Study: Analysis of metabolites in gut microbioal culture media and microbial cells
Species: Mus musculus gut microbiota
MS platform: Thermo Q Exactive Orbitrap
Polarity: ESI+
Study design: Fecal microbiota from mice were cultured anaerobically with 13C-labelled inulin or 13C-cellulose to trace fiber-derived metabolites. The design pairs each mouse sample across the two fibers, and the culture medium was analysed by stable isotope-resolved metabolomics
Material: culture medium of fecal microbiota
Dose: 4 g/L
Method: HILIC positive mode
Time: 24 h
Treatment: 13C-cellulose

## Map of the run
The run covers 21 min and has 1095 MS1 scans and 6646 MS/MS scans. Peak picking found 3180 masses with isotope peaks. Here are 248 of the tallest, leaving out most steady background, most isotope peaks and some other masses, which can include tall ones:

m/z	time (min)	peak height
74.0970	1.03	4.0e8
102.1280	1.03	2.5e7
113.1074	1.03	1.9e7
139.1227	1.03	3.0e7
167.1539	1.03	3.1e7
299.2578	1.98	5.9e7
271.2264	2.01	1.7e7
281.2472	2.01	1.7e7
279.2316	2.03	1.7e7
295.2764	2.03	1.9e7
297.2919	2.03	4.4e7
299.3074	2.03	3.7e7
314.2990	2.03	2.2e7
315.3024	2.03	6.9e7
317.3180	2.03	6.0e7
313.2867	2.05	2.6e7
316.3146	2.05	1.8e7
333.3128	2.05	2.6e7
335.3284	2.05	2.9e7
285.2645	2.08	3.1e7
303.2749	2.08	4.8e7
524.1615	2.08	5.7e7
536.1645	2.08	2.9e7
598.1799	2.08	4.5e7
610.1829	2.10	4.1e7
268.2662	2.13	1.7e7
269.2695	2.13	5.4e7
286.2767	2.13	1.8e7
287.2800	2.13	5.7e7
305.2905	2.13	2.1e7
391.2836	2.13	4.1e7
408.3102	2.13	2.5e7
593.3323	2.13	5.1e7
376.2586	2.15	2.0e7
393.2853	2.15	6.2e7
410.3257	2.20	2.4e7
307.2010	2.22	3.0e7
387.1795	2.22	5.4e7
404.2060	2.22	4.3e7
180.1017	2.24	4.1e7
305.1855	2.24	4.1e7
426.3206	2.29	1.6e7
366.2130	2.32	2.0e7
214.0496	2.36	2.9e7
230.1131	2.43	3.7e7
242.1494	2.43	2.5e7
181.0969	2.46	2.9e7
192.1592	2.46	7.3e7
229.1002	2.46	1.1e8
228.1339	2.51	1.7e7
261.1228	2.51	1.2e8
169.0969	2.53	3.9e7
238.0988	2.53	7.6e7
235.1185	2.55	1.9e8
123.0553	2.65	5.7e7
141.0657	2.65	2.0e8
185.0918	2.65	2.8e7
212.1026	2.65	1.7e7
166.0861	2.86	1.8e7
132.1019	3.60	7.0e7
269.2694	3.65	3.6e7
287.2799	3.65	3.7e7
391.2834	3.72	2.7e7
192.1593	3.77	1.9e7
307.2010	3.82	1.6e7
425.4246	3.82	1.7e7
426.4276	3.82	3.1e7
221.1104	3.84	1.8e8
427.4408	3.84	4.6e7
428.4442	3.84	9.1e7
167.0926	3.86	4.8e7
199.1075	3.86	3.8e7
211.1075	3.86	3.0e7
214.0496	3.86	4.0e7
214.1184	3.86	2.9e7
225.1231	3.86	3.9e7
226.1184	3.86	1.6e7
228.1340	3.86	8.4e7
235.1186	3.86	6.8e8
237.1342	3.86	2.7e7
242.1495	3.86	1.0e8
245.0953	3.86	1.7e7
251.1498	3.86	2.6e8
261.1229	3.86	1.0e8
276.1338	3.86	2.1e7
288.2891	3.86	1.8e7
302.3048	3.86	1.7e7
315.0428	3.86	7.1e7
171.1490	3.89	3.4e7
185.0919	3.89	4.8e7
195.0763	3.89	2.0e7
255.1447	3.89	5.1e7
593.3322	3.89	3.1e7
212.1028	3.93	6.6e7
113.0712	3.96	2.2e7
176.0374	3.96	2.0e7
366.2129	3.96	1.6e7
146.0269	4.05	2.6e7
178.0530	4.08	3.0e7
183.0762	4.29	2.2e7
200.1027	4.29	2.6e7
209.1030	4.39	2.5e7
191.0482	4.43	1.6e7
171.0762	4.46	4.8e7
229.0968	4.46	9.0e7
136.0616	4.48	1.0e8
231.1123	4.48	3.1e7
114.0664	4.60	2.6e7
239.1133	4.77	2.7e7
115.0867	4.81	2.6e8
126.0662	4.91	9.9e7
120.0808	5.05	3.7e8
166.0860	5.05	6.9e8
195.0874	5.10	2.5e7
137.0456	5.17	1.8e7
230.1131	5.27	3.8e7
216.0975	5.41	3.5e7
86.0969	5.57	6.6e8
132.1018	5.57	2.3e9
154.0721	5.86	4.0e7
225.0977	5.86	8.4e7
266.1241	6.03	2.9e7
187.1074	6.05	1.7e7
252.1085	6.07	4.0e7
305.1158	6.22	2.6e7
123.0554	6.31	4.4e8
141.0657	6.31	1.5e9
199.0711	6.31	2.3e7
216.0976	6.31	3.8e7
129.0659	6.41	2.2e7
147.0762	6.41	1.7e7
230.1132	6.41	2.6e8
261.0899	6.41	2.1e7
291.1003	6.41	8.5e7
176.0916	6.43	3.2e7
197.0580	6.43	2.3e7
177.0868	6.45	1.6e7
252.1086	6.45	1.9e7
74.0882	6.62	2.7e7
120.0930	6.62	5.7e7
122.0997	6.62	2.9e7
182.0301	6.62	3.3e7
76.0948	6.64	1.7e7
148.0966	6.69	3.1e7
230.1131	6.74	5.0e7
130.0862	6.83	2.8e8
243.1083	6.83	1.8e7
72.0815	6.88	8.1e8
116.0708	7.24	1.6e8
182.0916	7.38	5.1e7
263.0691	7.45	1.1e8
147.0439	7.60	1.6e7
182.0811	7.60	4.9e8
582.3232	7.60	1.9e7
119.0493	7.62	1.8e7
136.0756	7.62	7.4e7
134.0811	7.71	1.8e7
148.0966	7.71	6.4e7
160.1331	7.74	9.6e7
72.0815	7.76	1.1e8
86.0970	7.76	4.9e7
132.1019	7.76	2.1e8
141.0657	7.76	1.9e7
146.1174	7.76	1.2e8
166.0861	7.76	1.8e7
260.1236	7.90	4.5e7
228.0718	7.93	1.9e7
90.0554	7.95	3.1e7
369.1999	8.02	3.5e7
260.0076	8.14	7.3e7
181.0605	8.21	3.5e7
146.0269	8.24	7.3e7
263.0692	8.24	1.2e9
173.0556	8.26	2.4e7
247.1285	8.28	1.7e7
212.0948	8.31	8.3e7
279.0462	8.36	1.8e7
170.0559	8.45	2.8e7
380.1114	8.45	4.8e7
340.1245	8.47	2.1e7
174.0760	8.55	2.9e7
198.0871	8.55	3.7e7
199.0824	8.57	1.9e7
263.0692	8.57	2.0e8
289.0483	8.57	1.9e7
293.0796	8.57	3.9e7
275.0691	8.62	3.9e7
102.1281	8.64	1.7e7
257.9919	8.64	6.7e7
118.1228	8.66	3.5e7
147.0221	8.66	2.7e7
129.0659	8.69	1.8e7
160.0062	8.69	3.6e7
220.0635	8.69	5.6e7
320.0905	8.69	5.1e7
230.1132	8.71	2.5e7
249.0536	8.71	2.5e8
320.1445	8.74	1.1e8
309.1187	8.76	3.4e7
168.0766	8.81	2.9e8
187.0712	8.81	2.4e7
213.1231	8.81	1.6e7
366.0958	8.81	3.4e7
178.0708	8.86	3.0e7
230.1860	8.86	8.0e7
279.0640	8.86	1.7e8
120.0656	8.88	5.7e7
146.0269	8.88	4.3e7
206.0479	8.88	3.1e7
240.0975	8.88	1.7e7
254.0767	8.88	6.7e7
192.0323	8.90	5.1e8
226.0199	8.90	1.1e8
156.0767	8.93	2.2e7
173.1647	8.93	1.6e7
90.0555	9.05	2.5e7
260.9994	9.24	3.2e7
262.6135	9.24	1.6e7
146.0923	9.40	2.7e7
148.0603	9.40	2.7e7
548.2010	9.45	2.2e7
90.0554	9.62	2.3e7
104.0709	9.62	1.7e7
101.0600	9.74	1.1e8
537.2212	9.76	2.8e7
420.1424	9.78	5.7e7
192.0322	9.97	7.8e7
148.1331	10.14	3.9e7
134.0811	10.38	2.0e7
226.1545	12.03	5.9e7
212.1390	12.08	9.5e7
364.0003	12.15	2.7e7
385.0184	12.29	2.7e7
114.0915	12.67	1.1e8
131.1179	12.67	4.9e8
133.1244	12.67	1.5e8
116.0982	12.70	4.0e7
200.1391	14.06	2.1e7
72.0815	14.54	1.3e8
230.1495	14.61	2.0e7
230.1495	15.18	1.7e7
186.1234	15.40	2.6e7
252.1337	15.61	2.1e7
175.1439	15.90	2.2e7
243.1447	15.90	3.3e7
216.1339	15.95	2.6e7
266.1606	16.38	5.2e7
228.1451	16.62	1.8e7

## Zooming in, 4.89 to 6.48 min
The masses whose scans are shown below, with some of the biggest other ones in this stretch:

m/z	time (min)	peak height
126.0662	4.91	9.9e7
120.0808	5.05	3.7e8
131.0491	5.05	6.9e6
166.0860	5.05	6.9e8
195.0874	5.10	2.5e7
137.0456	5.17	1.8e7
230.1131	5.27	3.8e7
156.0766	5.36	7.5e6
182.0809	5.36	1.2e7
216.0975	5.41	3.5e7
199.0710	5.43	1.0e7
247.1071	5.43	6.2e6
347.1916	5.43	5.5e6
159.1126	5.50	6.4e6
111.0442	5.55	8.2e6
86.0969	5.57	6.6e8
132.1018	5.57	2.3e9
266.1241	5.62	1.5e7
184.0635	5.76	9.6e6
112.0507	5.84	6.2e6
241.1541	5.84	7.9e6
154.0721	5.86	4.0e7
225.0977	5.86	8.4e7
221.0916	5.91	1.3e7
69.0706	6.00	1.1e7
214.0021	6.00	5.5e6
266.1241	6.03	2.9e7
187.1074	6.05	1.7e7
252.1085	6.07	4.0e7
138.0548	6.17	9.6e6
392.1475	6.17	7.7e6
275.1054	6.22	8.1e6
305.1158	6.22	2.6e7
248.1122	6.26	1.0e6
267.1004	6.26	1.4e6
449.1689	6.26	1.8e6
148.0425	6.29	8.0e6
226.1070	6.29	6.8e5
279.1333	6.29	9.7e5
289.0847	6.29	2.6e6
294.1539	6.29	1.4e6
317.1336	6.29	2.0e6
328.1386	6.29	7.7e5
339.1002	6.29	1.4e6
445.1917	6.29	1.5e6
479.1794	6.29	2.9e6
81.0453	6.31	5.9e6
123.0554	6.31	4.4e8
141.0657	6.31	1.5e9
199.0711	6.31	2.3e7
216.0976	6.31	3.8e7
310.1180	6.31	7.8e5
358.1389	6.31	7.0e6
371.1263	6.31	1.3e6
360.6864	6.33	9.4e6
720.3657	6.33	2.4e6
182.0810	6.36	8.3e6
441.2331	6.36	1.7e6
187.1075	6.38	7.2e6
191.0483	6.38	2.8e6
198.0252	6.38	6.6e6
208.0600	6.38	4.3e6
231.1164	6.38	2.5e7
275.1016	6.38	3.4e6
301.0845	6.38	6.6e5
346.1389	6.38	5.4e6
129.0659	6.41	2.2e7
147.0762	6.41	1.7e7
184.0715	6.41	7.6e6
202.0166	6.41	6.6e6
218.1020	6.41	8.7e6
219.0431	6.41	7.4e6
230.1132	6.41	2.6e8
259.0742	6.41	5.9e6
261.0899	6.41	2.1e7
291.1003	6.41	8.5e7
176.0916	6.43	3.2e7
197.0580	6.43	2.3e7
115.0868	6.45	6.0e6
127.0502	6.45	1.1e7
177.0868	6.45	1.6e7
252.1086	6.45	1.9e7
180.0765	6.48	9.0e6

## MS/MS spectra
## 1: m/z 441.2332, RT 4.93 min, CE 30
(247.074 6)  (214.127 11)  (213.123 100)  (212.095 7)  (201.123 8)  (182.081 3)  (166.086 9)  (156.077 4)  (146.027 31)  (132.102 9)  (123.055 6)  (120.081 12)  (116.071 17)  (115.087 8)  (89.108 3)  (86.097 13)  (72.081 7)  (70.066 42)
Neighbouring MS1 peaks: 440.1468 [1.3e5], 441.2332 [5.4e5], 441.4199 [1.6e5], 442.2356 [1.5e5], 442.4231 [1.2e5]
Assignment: Ion C20H33N4O7+, likely [M+H]+ of C20H32N4O7; structure open.
Assigned peaks: 70.066 = C4H8N+; 72.081 = C4H10N+; 86.097 = C5H12N+; 115.087 = C5H11N2O+; 116.071 = C5H10NO2+; 120.081 = C8H10N+; 123.055 = C6H7N2O+; 132.102 = C6H14NO2+; 156.077 = C6H10N3O2+; 166.086 = C9H12NO2+; 201.123 = C9H17N2O3+; 213.123 = C10H17N2O3+

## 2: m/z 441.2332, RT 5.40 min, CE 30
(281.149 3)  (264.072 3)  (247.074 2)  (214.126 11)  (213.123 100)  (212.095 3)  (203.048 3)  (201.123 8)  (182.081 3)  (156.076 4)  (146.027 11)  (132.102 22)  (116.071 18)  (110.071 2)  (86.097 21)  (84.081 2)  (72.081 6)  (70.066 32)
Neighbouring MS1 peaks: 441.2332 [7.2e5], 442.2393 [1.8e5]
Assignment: Ion C20H33N4O7+, likely [M+H]+ of C20H32N4O7; structure open.
Assigned peaks: 70.066 = C4H8N+; 72.081 = C4H10N+; 86.097 = C5H12N+; 116.071 = C5H10NO2+; 132.102 = C6H14NO2+; 156.076 = C6H10N3O2+; 201.123 = C9H17N2O3+; 213.123 = C10H17N2O3+

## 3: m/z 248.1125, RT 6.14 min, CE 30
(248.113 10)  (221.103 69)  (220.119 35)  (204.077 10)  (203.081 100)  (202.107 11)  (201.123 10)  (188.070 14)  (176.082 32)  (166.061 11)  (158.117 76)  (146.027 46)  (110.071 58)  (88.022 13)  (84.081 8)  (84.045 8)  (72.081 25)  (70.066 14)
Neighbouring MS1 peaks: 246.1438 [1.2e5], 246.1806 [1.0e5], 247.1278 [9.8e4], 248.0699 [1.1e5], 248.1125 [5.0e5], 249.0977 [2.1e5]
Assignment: Precursor loses HCN to 221.103, CO to 220.119, CH2O2 to 202.107, C6H8O6 to 72.081. By mass alone: 84.081 C5H10N+, 84.045 C4H6NO+, 72.081 C4H10N+, 70.066 C4H8N+.

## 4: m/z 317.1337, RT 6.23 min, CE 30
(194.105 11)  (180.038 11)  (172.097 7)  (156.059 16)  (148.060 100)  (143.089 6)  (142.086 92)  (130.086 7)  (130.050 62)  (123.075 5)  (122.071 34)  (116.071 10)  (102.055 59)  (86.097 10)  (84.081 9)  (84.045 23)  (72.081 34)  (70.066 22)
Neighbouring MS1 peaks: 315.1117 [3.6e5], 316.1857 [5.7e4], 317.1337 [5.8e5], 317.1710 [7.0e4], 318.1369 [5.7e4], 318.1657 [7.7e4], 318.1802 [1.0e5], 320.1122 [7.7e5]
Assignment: Ion C13H21N2O7+, likely [M+H]+ of C13H20N2O7; structure open.
Assigned peaks: 70.066 = C4H8N+; 72.081 = C4H10N+; 84.045 = C4H6NO+; 84.081 = C5H10N+; 86.097 = C5H12N+; 102.055 = C4H8NO2+; 116.071 = C5H10NO2+; 130.050 = C5H8NO3+; 130.086 = C6H12NO2+; 142.086 = C7H12NO2+; 148.060 = C5H10NO4+; 172.097 = C8H14NO3+; 194.105 = C10H14N2O2+•
Candidates for C13H20N2O7 [M+H]+, with the chance of each: CC(=O)C(=O)NC(C(=O)NC(CCC(=O)O)C(=O)O)C(C)C (in silico) (12%); not listed (88%)

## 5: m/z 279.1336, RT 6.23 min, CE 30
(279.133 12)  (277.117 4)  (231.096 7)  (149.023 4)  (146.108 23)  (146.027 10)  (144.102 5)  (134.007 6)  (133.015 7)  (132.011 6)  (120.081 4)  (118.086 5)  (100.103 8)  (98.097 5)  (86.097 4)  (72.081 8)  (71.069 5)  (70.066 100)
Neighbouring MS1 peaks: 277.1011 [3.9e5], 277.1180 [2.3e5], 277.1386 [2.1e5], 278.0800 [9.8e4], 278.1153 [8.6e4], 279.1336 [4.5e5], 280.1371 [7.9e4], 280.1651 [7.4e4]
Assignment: Best ion formula, uncertain: C14H19N2O4+.
Assigned peaks: 70.066 = C4H8N+; 72.081 = C4H10N+; 86.097 = C5H12N+; 98.097 = C6H12N+; 118.086 = C5H12NO2+; 120.081 = C8H10N+; 144.102 = C7H14NO2+; 146.108 = C11H14+•; 279.133 = C14H19N2O4+ (precursor)
Candidates for C14H18N2O4 [M+H]+, with the chance of each: prolyltyrosine, O=C(O)C(Cc1ccc(O)cc1)NC(=O)C1CCCN1 (38%); not listed (62%)

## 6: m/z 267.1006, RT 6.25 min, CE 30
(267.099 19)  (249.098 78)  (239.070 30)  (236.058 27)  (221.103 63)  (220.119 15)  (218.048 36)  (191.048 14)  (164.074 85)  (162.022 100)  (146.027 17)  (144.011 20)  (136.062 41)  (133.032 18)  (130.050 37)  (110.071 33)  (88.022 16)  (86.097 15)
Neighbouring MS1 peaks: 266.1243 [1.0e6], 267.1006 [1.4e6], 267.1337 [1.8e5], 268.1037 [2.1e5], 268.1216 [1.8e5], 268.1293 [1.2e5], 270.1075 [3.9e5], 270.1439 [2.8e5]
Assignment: Precursor loses C2H4 to 239.070, CH5N to 236.058. By mass alone: 130.050 C5H8NO3+, 86.097 C5H12N+.

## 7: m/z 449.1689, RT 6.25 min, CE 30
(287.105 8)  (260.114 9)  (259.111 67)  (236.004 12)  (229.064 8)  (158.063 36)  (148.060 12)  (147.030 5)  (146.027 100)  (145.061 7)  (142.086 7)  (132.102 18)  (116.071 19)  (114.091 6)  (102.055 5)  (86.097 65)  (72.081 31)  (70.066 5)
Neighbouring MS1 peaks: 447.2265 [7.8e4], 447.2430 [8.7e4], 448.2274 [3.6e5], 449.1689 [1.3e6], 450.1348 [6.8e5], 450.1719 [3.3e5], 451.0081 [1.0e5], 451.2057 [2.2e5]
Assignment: By mass alone: 145.061 C5H9N2O3+, 116.071 C5H10NO2+, 86.097 C5H12N+, 72.081 C4H10N+, 70.066 C4H8N+.

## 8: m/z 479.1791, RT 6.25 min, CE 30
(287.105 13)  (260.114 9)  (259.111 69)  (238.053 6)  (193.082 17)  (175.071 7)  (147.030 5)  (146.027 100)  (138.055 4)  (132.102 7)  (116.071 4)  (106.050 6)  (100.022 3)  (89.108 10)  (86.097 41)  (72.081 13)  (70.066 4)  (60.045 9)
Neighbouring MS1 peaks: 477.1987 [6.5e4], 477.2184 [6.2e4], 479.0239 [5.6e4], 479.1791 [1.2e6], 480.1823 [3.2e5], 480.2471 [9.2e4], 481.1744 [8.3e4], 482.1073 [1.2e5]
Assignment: By mass alone: 106.050 C3H8NO3+, 89.108 C4H13N2+, 86.097 C5H12N+, 72.081 C4H10N+, 60.045 C2H6NO+.

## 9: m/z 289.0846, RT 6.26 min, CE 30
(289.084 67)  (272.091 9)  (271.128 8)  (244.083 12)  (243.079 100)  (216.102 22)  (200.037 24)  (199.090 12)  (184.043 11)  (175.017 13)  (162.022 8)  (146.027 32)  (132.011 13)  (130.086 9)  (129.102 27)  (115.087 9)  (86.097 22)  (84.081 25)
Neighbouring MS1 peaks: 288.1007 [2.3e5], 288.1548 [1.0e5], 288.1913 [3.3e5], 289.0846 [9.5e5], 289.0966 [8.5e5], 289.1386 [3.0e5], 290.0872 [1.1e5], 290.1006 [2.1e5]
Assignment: Best ion formula, uncertain: C11H17N2O5S+. The spectrum may be mixed.
Assigned peaks: 84.081 = C5H10N+; 86.097 = C5H12N+; 115.087 = C5H11N2O+; 129.102 = C6H13N2O+; 130.086 = C6H12NO2+; 132.011 = C4H6NO2S+; 146.027 = C5H8NO2S+; 162.022 = C5H8NO3S+; 175.017 = C5H7N2O3S+; 184.043 = C8H10NO2S+; 199.090 = C9H15N2OS+ (C2H2O4 lost); 200.037 = C8H10NO3S+ (C3H7NO2 lost); 243.079 = C10H15N2O3S+ (CH2O2 lost); 289.084 = C11H17N2O5S+ (precursor)

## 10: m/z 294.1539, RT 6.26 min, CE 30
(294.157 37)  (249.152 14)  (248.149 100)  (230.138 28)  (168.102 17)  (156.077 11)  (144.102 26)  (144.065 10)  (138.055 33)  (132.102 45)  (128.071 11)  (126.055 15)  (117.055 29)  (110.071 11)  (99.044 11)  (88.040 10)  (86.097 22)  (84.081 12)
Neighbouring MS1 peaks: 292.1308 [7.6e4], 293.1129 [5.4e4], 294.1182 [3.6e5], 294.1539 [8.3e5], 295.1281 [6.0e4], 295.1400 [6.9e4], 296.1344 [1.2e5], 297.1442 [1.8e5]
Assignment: Ion C12H24NO7+, likely [M+H]+ of C12H23NO7; structure open. Class: Carboxylic acids and derivatives.
Assigned peaks: 84.081 = C5H10N+; 86.097 = C5H12N+; 88.040 = C3H6NO2+; 99.044 = C5H7O2+; 117.055 = C5H9O3+; 126.055 = C6H8NO2+; 128.071 = C6H10NO2+; 132.102 = C6H14NO2+; 138.055 = C7H8NO2+; 144.065 = C6H10NO3+; 144.102 = C7H14NO2+; 168.102 = C9H14NO2+; 230.138 = C11H20NO4+ (CH2O2 + H2O lost); 248.149 = C11H22NO5+ (CH2O2 lost); 294.157 = C12H24NO7+ (precursor)

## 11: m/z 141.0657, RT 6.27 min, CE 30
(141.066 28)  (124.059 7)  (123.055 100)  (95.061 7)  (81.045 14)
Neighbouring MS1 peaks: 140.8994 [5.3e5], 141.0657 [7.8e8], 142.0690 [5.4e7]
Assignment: Tentatively imidazole propionate, O=C(O)CCc1c[nH]cn1 (C6H8N2O2, [M+H]+).
Assigned peaks: 81.045 = C4H5N2+ (C2H4O2 lost); 95.061 = C5H7N2+ (CH2O2 lost); 123.055 = C6H7N2O+ (H2O lost); 141.066 = C6H9N2O2+ (precursor)
Candidates for C6H8N2O2 [M+H]+, with the chance of each: imidazole propionate, O=C(O)CCc1c[nH]cn1 (53%); 2-(1,2-dihydropyrazin-2-yl)acetic acid, O=C(O)CC1C=NC=CN1 (5%); not listed (42%)

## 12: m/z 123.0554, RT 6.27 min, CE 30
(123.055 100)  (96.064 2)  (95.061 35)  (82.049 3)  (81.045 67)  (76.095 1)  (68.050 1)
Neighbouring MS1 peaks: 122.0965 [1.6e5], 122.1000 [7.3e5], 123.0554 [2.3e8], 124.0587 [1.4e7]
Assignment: Comes out with scan 11, and the two masses fit one molecule, C6H8N2O2, as [M+H]+ there and [M+H-H2O]+ here. Tentatively imidazole propionate, O=C(O)CCc1c[nH]cn1 or a related isomer (C6H8N2O2, [M+H-H2O]+). Class: Azoles.
Assigned peaks: 81.045 = C4H5N2+ (C2H2O lost); 95.061 = C5H7N2+ (CO lost); 123.055 = C6H7N2O+ (precursor)
Candidates for C6H8N2O2 [M+H-H2O]+, with the chance of each: imidazole propionate, O=C(O)CCc1c[nH]cn1 (41%); not listed (59%)

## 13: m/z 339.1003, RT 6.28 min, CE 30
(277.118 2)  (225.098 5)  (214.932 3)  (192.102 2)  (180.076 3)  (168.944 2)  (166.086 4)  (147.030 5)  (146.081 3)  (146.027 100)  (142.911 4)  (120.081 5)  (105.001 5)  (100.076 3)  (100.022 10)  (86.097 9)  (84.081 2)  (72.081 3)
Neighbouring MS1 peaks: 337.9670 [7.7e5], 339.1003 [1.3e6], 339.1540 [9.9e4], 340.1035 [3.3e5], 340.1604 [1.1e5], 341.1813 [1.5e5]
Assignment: Ion C15H19N2O5S+, likely [M+H]+ of C15H18N2O5S; structure open. Class: Carboxylic acids and derivatives.
Assigned peaks: 86.097 = C5H12N+; 100.022 = C4H6NS+; 105.001 = C3H5O2S+; 120.081 = C8H10N+; 146.027 = C5H8NO2S+
Candidates for C15H18N2O5S [M+H]+, with the chance of each: CC1(C(=O)NC(Cc2ccccc2)C(=O)O)NC(C(=O)O)CS1 (in silico) (19%); O=C(O)C(Cc1ccccc1)NC(=O)C1CSCC(C(=O)O)N1 (in silico) (3%); not listed (78%)

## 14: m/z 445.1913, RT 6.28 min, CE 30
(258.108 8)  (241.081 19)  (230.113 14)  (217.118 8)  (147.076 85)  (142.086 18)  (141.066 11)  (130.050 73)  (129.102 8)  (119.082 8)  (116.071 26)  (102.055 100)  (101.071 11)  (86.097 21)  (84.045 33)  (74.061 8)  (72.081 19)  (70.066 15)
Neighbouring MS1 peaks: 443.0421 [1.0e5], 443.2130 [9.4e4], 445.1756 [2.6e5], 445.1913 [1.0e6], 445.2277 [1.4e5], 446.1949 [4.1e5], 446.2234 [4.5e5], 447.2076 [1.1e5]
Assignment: Probably not a sample metabolite as such: magnesium adduct ion, MgC16H36NO9Cl+.

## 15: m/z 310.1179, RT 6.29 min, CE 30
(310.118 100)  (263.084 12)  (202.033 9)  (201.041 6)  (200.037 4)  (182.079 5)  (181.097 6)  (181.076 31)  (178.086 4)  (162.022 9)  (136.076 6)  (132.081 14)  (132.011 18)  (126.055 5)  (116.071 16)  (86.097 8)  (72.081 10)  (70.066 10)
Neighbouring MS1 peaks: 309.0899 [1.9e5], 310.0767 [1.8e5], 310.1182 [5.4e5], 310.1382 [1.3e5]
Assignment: Precursor loses C5H7NO3 to 181.076. By mass alone: 132.081 C9H10N+, 116.071 C5H10NO2+, 86.097 C5H12N+, 72.081 C4H10N+, 70.066 C4H8N+.

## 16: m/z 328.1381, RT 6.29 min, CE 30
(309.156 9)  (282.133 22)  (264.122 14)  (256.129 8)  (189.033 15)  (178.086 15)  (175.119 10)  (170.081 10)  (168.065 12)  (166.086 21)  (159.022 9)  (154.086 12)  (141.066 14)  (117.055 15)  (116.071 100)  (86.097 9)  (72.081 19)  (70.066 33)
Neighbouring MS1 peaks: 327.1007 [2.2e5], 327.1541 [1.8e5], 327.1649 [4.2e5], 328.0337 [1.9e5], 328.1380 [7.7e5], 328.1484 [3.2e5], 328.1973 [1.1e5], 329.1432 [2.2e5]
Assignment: Ion C15H22NO7+, likely [M+H]+ of C15H21NO7; structure open.
Assigned peaks: 70.066 = C4H8N+; 72.081 = C4H10N+; 86.097 = C5H12N+; 116.071 = C5H10NO2+; 117.055 = C5H9O3+; 154.086 = C8H12NO2+; 166.086 = C9H12NO2+; 168.065 = C8H10NO3+; 170.081 = C8H12NO3+; 178.086 = C10H12NO2+; 264.122 = C14H18NO4+ (CH2O2 + H2O lost); 282.133 = C14H20NO5+ (CH2O2 lost)

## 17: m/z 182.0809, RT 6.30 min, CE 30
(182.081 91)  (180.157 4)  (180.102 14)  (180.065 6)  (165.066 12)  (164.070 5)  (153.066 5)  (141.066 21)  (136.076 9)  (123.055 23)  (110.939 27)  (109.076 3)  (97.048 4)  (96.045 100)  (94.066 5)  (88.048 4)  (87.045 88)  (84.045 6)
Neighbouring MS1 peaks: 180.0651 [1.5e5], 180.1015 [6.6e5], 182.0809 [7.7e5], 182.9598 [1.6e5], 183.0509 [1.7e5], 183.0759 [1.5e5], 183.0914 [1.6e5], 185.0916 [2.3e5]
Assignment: Composition C9H12NO3+; not identified further.
Assigned peaks: 84.045 = C4H6NO+ (C5H6O2 lost); 87.045 = C4H7O2+ (C5H5NO lost); 94.066 = C6H8N+ (C3H4O3 lost); 96.045 = C5H6NO+ (C4H6O2 lost); 136.076 = C8H10NO+ (CH2O2 lost); 164.070 = C9H10NO2+ (H2O lost); 182.081 = C9H12NO3+ (precursor)

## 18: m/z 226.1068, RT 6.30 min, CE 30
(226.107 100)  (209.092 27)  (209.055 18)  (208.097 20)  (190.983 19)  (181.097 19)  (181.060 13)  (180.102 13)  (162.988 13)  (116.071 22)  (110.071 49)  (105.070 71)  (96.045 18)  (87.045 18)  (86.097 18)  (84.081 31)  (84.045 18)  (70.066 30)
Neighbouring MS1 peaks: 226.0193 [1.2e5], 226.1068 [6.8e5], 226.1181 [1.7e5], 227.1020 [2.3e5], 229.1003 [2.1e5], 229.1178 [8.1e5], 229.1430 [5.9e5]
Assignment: Best ion formula, uncertain: C11H16NO4+.
Assigned peaks: 70.066 = C4H8N+; 84.045 = C4H6NO+; 84.081 = C5H10N+; 86.097 = C5H12N+; 87.045 = C4H7O2+; 96.045 = C5H6NO+; 105.070 = C8H9+; 116.071 = C5H10NO2+; 180.102 = C10H14NO2+ (CH2O2 lost); 208.097 = C11H14NO3+ (H2O lost); 226.107 = C11H16NO4+ (precursor)

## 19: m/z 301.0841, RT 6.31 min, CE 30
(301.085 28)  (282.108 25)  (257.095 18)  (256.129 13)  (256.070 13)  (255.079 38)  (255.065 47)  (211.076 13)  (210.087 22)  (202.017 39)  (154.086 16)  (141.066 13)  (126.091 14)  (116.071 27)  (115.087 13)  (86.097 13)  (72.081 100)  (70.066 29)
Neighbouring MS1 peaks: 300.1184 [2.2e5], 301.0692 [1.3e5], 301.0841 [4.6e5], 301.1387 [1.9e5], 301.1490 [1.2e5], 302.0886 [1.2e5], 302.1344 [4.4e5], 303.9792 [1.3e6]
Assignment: Precursor loses CO2 to 257.095, CH2O2 to 255.079. By mass alone: 141.066 C6H9N2O2+, 116.071 C5H10NO2+, 115.087 C5H11N2O+, 86.097 C5H12N+, 72.081 C4H10N+, 70.066 C4H8N+.

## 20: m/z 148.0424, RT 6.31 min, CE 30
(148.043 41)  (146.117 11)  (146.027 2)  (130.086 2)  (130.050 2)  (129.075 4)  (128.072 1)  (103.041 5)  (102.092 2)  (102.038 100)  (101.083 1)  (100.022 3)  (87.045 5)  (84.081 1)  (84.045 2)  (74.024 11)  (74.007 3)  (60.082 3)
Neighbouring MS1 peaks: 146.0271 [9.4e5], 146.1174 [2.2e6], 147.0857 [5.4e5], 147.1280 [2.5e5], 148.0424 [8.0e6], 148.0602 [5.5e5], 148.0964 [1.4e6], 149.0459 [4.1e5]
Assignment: Ion C5H10NO2S+, likely [M+H]+ of C5H9NO2S; structure open.
Assigned peaks: 74.024 = C2H4NO2+ (C3H6S lost); 87.045 = C4H7O2+ (CH3NS lost); 102.038 = C4H8NS+ (CH2O2 lost); 148.043 = C5H10NO2S+ (precursor)

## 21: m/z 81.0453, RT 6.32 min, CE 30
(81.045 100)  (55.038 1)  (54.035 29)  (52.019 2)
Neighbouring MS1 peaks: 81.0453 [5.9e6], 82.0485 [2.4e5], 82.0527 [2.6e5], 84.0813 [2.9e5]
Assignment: Appears at about the same time as scan 11, which has this ion among its fragments, so it may be a piece formed before the scan. From this scan alone: Ion C4H5N2+, likely [M+H]+ of C4H4N2; structure open.
Assigned peaks: 52.019 = C3H2N+ (CH3N lost); 54.035 = C3H4N+ (HCN lost); 81.045 = C4H5N2+ (precursor)
Candidates for C4H4N2 [M+H]+, with the chance of each: Pyrazine, c1cnccn1 (16%); Pyrimidine, c1cncnc1 (11%); Pyridazine, c1ccnnc1 (6%); not listed (67%)

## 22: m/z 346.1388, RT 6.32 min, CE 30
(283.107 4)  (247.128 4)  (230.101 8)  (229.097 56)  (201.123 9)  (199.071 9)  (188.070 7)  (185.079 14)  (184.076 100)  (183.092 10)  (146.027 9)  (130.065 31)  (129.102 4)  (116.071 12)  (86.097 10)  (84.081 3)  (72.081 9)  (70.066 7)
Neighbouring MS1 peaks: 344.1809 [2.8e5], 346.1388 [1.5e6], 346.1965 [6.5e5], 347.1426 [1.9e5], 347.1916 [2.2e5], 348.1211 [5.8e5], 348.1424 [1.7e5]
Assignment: Best formula C17H19N3O5 as [M+H]+; not identified further.
Assigned peaks: 70.066 = C4H8N+; 72.081 = C4H10N+; 86.097 = C5H12N+; 116.071 = C5H10NO2+; 129.102 = C6H13N2O+; 130.065 = C9H8N+; 183.092 = C12H11N2+; 184.076 = C12H10NO+; 188.070 = C11H10NO2+; 199.071 = C8H11N2O4+; 229.097 = C13H13N2O2+; 283.107 = C16H15N2O3+ (CH5NO2 lost)

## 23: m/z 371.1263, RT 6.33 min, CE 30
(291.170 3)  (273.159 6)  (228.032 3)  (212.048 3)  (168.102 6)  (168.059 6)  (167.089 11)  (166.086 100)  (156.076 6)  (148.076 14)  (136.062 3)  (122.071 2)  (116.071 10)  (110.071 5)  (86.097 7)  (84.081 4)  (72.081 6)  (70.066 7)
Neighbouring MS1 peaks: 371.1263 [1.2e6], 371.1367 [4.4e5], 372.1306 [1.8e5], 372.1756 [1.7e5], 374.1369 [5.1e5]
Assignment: By mass alone: 156.076 C6H10N3O2+, 116.071 C5H10NO2+, 86.097 C5H12N+, 72.081 C4H10N+, 70.066 C4H8N+.

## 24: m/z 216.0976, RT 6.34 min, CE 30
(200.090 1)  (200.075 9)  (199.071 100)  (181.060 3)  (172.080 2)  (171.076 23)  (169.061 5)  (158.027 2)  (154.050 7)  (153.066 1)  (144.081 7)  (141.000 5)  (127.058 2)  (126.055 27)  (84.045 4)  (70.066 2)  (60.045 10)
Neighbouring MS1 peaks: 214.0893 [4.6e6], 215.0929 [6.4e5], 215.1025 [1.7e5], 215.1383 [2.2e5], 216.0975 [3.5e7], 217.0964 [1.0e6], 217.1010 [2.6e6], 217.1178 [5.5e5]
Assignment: Composition C8H14N3O4+; not identified further.
Assigned peaks: 60.045 = C2H6NO+; 84.045 = C4H6NO+; 126.055 = C6H8NO2+ (C2H6N2O2 lost); 154.050 = C7H8NO3+ (CH6N2O lost); 169.061 = C7H9N2O3+ (CH5NO lost); 171.076 = C7H11N2O3+ (CH3NO lost); 199.071 = C8H11N2O4+ (NH3 lost)

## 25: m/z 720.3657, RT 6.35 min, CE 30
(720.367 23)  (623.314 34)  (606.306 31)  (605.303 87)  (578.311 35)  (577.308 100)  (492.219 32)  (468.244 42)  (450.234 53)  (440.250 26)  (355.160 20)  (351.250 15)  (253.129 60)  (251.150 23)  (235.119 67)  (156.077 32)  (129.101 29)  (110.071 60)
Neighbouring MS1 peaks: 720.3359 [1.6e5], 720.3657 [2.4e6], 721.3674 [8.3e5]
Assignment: Ion C32H50N9O10+, likely [M+H]+ of C32H49N9O10; structure open.
Assigned peaks: 110.071 = C5H8N3+; 156.077 = C6H10N3O2+; 605.303 = C27H41N8O8+; 623.314 = C27H43N8O9+ (C5H7NO lost); 720.367 = C32H50N9O10+ (precursor)

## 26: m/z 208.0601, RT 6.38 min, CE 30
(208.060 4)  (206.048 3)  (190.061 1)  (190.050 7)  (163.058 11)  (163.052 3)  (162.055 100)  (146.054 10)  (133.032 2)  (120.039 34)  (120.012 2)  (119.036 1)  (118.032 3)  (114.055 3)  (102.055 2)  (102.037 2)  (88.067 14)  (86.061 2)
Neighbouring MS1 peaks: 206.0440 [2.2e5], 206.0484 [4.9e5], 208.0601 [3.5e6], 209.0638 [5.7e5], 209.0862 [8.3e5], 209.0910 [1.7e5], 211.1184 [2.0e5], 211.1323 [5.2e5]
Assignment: Best ion formula, uncertain: C10H10NO4+.
Assigned peaks: 162.055 = C9H8NO2+ (CH2O2 lost); 190.050 = C10H8NO3+ (H2O lost); 208.060 = C10H10NO4+ (precursor)

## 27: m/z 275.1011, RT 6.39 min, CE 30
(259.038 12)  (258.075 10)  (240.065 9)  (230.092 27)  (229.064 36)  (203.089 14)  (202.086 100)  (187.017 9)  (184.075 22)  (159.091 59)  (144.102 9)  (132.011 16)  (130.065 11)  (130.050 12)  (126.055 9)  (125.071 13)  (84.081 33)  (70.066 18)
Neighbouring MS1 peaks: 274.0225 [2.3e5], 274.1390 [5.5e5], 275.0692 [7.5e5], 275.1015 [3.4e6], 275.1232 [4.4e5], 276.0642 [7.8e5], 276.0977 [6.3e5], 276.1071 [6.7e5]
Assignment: Best ion formula, uncertain: C12H16N2NaO4+. Another ion of the same compound would help confirm this.
Assigned peaks: 70.066 = C4H8N+; 84.081 = C5H10N+; 125.071 = C6H9N2O+; 126.055 = C6H8NO2+; 130.050 = C5H8NO3+; 130.065 = C9H8N+; 144.102 = C7H14NO2+; 159.091 = C10H11N2+; 184.075 = C12H10NO+; 202.086 = C12H12NO2+; 258.075 = C12H13NNaO4+ (NH3 lost)

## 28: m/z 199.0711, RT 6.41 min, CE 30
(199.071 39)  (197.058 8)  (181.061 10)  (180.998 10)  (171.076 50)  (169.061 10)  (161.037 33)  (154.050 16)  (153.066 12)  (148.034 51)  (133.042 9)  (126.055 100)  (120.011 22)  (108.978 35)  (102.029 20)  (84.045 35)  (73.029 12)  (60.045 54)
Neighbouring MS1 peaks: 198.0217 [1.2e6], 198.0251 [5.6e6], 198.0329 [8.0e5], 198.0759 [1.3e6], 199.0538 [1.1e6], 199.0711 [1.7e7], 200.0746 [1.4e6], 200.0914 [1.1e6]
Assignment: Comes out with scan 24, which has this ion among its fragments, so it may be a piece formed before the scan. From this scan alone: Composition C8H11N2O4+; not identified further. Class: Carboxylic acids and derivatives.
Assigned peaks: 60.045 = C2H6NO+; 73.029 = C3H5O2+; 84.045 = C4H6NO+; 126.055 = C6H8NO2+ (C2H3NO2 lost); 153.066 = C7H9N2O2+ (CH2O2 lost); 154.050 = C7H8NO3+ (CH3NO lost); 169.061 = C7H9N2O3+ (CH2O lost); 171.076 = C7H11N2O3+ (CO lost); 181.061 = C8H9N2O3+ (H2O lost); 199.071 = C8H11N2O4+ (precursor)
Candidates for C8H10N2O4 [M+H]+, with the chance of each: O=C1CC2C(=O)NC(CO)C(=O)N2C1 (in silico) (8%); O=C1NC(CO)C(=O)N2C(=O)CCC12 (in silico) (4%); not listed (88%)

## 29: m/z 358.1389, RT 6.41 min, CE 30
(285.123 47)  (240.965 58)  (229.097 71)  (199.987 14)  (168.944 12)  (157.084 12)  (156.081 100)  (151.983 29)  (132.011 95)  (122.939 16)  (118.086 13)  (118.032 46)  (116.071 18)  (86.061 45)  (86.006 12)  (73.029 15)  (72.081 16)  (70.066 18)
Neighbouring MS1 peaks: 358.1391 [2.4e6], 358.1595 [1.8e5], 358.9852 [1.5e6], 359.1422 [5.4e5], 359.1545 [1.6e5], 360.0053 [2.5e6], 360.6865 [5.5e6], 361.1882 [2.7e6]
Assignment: Precursor loses C5H7NO3 to 229.097. By mass alone: 156.081 C11H10N+, 118.086 C5H12NO2+, 116.071 C5H10NO2+, 86.061 C4H8NO+, 73.029 C3H5O2+, 72.081 C4H10N+, 70.066 C4H8N+.

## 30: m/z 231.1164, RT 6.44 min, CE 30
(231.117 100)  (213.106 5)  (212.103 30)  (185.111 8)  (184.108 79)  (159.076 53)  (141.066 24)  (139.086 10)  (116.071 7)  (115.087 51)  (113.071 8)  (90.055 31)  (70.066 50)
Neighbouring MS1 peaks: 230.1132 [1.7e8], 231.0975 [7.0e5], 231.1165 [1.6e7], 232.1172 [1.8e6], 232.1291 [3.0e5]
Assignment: Composition C9H16N3O4+; not identified further. The selected precursor is its M+1 isotope peak.

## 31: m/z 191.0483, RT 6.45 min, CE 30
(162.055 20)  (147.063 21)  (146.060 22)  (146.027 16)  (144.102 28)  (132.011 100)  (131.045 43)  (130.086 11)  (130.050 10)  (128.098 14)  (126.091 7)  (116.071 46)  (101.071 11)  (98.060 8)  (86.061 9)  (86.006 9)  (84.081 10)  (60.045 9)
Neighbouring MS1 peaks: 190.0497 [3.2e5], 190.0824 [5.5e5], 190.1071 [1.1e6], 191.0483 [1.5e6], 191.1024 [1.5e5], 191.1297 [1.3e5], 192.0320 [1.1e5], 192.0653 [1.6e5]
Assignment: Ion C6H11N2O3S+, likely [M+H]+ of C6H10N2O3S; structure open.
Assigned peaks: 60.045 = C2H6NO+; 84.081 = C5H10N+; 86.006 = C3H4NS+; 86.061 = C4H8NO+; 98.060 = C5H8NO+ (CH3NO2S lost); 101.071 = C4H9N2O+ (C2H2O2S lost); 116.071 = C5H10NO2+ (CHNOS lost); 130.050 = C5H8NO3+ (CH3NS lost); 131.045 = C4H7N2O3+ (C2H4S lost); 132.011 = C4H6NO2S+ (C2H5NO lost); 146.027 = C5H8NO2S+ (CH3NO lost)

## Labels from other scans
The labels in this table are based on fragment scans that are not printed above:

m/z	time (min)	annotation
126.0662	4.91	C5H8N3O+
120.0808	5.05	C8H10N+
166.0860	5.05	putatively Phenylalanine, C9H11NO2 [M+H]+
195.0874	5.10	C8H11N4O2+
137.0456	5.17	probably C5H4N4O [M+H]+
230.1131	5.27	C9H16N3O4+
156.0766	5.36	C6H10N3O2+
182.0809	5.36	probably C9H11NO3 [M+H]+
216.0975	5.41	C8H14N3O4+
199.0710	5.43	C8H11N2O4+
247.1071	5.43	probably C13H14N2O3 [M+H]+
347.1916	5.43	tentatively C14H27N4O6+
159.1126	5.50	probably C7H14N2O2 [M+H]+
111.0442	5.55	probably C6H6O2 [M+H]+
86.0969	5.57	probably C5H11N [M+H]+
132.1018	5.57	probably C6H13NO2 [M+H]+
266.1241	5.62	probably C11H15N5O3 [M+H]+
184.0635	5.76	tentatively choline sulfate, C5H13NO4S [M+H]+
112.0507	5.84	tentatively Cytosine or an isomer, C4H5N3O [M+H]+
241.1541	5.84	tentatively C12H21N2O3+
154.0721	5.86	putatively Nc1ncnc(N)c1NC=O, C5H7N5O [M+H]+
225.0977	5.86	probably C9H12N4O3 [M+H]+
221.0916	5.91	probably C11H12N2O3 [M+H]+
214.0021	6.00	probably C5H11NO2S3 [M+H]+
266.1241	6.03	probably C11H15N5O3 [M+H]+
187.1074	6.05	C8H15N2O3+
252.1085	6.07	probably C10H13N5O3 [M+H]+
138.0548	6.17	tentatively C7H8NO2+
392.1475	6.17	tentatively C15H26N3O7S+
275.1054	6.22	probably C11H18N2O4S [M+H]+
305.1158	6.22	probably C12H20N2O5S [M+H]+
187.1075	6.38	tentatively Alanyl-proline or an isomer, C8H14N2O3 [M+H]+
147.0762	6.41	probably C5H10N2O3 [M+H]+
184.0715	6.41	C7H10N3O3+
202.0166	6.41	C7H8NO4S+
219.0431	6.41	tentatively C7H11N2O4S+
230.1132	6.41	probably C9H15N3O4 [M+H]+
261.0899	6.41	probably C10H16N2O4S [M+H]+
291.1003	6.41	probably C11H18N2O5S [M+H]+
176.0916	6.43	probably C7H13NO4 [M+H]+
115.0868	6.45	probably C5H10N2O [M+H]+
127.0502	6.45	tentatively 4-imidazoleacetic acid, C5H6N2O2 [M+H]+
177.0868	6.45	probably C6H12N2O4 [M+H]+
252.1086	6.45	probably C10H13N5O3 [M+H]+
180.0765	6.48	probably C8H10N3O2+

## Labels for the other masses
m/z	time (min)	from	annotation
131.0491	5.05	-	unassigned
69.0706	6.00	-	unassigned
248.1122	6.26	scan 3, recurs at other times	unassigned (perhaps background, or a peak's tail)
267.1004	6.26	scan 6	unassigned
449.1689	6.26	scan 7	unassigned
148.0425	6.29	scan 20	probably C5H9NO2S [M+H]+
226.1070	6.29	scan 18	tentatively C11H16NO4+
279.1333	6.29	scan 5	tentatively C14H19N2O4+
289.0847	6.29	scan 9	tentatively C11H17N2O5S+ (the spectrum may be mixed)
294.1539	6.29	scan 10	probably C12H23NO7 [M+H]+
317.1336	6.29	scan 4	probably C13H20N2O7 [M+H]+
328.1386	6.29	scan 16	probably C15H21NO7 [M+H]+
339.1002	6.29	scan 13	probably C15H18N2O5S [M+H]+
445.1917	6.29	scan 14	probably a magnesium adduct ion
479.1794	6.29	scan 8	unassigned
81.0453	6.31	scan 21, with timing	C4H5N2+, probably an in-source fragment of the molecule that gives 141.0657 (tentatively imidazole propionate)
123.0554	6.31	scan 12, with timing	probably [M+H-H2O]+ of the molecule that gives 141.0657 (tentatively imidazole propionate)
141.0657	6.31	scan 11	tentatively imidazole propionate, C6H8N2O2 [M+H]+
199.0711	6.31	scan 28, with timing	C8H11N2O4+, probably an in-source fragment of the molecule that gives 216.0976 (C8H14N3O4+)
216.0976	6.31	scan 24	C8H14N3O4+
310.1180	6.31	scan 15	unassigned
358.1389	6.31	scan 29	unassigned
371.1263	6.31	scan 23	unassigned
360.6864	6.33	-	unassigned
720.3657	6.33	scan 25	probably C32H49N9O10 [M+H]+
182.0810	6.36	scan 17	C9H12NO3+
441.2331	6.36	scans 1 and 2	probably C20H32N4O7 [M+H]+
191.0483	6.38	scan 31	probably C6H10N2O3S [M+H]+
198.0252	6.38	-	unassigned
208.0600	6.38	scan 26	tentatively C10H10NO4+
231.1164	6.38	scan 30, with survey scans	probably an isotope peak of 230.1132
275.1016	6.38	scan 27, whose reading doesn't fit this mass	unassigned
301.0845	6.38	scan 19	unassigned
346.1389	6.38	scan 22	probably C17H19N3O5 [M+H]+
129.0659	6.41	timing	probably [M+H-H2O]+ of the molecule that gives 147.0762 (C5H10N2O3)
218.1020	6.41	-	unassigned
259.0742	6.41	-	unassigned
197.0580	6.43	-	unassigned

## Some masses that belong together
- At 6.31 min, 3 masses probably come from one molecule, tentatively imidazole propionate (C6H8N2O2): 141.0657 [M+H]+, 123.0554 [M+H-H2O]+ and 81.0453 fragment.
- At 6.41 min, 2 masses probably come from one molecule, C5H10N2O3: 147.0762 [M+H]+ and 129.0659 [M+H-H2O]+.